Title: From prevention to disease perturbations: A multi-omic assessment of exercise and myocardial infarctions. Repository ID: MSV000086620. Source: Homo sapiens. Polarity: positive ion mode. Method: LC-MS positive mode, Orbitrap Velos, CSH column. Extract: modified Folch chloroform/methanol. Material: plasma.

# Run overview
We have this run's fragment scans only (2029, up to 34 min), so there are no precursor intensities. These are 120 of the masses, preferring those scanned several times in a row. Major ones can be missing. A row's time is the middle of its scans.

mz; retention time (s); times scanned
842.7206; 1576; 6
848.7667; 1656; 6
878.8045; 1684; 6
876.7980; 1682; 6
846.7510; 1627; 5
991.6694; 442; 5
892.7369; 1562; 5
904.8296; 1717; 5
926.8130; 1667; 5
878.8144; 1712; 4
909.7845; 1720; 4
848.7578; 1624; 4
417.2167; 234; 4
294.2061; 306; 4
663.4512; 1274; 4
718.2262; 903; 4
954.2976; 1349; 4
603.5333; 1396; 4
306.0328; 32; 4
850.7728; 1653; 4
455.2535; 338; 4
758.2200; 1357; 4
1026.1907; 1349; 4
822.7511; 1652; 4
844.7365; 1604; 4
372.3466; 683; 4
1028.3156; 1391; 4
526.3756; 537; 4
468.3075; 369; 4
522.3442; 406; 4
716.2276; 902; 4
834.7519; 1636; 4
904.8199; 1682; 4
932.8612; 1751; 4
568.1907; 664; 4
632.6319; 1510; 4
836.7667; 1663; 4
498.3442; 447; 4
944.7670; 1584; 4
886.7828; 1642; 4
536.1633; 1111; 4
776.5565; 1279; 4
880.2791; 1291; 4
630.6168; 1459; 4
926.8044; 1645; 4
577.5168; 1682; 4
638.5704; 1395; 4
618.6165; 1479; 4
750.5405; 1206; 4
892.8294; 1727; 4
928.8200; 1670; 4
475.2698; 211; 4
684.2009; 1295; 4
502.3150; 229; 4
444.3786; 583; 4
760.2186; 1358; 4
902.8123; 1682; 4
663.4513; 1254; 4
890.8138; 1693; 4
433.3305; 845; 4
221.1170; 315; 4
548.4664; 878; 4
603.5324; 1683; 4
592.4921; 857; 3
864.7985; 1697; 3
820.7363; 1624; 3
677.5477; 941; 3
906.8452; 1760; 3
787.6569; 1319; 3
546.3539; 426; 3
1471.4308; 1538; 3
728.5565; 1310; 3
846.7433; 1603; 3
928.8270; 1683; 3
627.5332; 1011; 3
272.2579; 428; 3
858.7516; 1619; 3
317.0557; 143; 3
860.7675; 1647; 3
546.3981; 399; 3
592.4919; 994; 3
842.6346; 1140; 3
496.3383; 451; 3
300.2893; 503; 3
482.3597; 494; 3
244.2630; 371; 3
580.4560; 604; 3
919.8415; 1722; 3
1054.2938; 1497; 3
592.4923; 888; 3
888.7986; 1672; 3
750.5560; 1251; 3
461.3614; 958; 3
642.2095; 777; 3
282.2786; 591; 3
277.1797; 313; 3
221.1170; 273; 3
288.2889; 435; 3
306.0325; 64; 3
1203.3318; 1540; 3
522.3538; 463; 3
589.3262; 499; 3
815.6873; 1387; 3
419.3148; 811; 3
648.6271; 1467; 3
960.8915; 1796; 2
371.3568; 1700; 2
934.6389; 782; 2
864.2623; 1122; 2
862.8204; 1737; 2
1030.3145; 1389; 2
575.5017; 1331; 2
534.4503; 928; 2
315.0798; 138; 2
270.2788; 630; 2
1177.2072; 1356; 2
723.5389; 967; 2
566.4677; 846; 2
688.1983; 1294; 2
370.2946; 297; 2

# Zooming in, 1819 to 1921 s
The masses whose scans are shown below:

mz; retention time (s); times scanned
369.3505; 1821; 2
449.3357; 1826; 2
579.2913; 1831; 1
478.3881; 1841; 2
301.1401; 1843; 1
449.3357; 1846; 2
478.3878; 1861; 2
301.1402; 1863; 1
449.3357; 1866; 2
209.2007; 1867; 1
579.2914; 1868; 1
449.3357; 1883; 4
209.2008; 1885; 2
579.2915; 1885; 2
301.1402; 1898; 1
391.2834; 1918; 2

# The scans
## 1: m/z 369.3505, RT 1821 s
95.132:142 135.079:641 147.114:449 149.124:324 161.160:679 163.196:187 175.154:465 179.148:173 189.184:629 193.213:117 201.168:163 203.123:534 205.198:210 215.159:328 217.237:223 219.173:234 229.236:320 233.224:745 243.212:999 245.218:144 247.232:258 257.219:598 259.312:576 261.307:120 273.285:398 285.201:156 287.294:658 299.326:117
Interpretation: Composition C27H45+; not identified further. A better scan would help confirm this. Some main peaks are unassigned, so the spectrum may be mixed.

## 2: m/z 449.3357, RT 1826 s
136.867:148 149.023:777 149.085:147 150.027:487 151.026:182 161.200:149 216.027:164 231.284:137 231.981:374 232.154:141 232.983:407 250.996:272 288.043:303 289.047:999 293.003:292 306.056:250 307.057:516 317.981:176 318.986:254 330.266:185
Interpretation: Ion formula probably C26H45N2O4+. A better scan would help confirm this.

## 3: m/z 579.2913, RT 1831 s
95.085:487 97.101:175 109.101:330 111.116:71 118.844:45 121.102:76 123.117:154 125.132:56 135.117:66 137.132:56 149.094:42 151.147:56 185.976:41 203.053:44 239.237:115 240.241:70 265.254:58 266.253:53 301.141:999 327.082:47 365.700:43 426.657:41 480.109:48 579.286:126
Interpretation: Ion formula probably C32H44NaO8+.
Fragment ions:
95.085 C7H11+
97.101 C7H13+
109.101 C8H13+
111.116 C8H15+
121.102 C9H13+
123.117 C9H15+
125.132 C9H17+
135.117 C10H15+
137.132 C10H17+
149.094 C8H14NaO+
151.147 C11H19+
239.237 C16H31O+
301.141 C16H22NaO4+
579.286 C32H44NaO8+ (precursor)

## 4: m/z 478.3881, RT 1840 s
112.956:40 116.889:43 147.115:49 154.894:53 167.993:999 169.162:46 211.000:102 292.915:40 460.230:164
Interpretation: Ion formula probably C29H52NO4+. A better scan would help confirm this. Some main peaks are unassigned, so the spectrum may be mixed.

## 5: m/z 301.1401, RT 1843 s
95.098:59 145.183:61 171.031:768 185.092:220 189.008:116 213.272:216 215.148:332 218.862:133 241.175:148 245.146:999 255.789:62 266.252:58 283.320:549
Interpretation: Composition C16H22NaO4+; not identified further. A better scan would help confirm this.

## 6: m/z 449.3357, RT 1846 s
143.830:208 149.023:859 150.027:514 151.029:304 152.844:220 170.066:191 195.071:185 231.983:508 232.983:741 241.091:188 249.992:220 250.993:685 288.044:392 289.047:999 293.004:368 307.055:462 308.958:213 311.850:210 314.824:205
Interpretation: Ion formula probably C26H45N2O4+. A better scan would help confirm this.

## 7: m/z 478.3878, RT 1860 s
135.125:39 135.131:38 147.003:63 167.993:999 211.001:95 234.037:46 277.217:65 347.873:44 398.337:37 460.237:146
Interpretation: Ion formula probably C29H52NO4+. A better scan would help confirm this. Some main peaks are unassigned, so the spectrum may be mixed.

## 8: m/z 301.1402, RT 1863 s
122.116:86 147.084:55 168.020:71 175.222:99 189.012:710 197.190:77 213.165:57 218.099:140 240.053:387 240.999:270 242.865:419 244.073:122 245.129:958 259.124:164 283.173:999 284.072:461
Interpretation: Ion formula probably C16H22NaO4+. A better scan would help confirm this.

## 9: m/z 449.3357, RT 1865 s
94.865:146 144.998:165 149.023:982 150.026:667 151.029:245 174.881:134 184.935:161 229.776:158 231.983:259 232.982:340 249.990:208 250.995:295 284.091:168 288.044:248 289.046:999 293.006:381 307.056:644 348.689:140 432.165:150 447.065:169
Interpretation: Ion formula probably C26H45N2O4+. A better scan would help confirm this.

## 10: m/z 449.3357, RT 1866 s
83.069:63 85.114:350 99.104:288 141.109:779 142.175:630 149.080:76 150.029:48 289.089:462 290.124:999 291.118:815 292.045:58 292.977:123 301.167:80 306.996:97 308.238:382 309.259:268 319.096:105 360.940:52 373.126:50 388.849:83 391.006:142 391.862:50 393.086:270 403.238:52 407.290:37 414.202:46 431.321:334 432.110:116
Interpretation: Ion formula probably C26H45N2O4+. Some main peaks are unassigned, so the spectrum may be mixed.

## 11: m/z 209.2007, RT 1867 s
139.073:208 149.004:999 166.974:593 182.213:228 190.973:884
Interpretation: Reads as siloxane background ion. A better scan would help confirm this.

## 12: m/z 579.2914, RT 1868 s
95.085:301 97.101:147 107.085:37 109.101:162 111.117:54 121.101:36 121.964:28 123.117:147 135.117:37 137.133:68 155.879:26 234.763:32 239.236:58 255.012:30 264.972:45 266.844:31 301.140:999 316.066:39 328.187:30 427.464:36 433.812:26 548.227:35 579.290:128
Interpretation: Ion formula probably C32H44NaO8+.
Fragment ions:
95.085 C7H11+
97.101 C7H13+
109.101 C8H13+
111.117 C8H15+
123.117 C9H15+
137.133 C10H17+
239.236 C16H31O+
301.140 C16H22NaO4+
579.290 C32H44NaO8+ (precursor)

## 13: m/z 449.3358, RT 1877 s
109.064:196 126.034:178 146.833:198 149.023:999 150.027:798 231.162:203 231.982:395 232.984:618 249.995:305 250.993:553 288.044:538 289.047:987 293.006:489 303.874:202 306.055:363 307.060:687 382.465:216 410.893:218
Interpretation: Ion formula probably C26H45N2O4+. A better scan would help confirm this.

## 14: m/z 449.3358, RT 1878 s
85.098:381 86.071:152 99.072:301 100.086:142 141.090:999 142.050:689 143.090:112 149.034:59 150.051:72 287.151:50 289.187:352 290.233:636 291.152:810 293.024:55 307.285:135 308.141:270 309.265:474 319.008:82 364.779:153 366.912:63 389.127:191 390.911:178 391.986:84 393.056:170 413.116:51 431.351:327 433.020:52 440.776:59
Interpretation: Ion formula probably C26H45N2O4+. A better scan would help confirm this. Some main peaks are unassigned, so the spectrum may be mixed.

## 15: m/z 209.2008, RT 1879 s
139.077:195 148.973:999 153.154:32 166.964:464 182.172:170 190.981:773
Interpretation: Reads as siloxane background ion. A better scan would help confirm this.

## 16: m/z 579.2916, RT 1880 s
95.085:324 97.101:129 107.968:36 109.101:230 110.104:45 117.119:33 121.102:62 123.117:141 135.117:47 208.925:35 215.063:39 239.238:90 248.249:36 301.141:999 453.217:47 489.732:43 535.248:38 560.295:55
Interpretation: Ion formula probably C32H44NaO8+.
Fragment ions:
95.085 C7H11+
97.101 C7H13+
109.101 C8H13+
121.102 C9H13+
123.117 C9H15+
135.117 C10H15+
239.238 C16H31O+
301.141 C16H22NaO4+

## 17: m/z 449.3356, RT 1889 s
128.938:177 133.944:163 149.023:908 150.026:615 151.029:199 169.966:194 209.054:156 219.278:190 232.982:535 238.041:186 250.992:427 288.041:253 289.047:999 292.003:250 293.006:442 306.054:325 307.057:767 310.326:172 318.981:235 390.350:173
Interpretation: Ion formula probably C26H45N2O4+. A better scan would help confirm this.

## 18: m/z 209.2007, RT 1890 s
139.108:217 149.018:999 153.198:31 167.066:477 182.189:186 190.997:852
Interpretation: Ion formula probably C13H25N2+. May be an in-source fragment. Some main peaks are unassigned, so the spectrum may be mixed.

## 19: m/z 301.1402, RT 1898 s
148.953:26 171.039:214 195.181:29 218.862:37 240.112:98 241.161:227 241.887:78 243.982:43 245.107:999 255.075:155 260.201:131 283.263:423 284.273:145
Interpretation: Ion formula probably C16H22NaO4+. A better scan would help confirm this.

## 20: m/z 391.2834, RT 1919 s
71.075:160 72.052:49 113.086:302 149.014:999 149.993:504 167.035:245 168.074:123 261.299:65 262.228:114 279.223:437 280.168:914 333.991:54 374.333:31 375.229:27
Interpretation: Ion formula probably C24H39O4+. Some main peaks are unassigned, so the spectrum may be mixed.

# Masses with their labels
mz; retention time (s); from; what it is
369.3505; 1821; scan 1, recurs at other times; probably C27H45+ (the spectrum may be mixed) (perhaps background, or a peak's tail)
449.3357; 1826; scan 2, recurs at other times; tentatively C26H45N2O4+ (perhaps background, or a peak's tail)
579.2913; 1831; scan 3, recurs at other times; tentatively C32H44NaO8+ (perhaps background, or a peak's tail)
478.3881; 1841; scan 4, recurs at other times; tentatively C29H52NO4+ (the spectrum may be mixed) (perhaps background, or a peak's tail)
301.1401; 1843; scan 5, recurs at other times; probably C16H22NaO4+ (perhaps background, or a peak's tail)
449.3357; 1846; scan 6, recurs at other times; tentatively C26H45N2O4+ (perhaps background, or a peak's tail)
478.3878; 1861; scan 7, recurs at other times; tentatively C29H52NO4+ (the spectrum may be mixed) (perhaps background, or a peak's tail)
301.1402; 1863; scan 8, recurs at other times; tentatively C16H22NaO4+ (perhaps background, or a peak's tail)
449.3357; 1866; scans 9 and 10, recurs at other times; tentatively C26H45N2O4+ (perhaps background, or a peak's tail)
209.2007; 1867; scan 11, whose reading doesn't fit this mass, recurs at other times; not assigned (perhaps background, or a peak's tail)
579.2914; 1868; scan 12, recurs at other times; tentatively C32H44NaO8+ (perhaps background, or a peak's tail)
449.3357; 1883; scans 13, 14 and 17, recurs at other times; tentatively C26H45N2O4+ (perhaps background, or a peak's tail)
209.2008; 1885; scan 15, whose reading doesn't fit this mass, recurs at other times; not assigned (perhaps background, or a peak's tail)
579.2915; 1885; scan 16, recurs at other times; tentatively C32H44NaO8+ (perhaps background, or a peak's tail)
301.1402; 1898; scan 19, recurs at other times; tentatively C16H22NaO4+ (perhaps background, or a peak's tail)
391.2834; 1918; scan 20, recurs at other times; tentatively C24H39O4+ (the spectrum may be mixed) (perhaps background, or a peak's tail)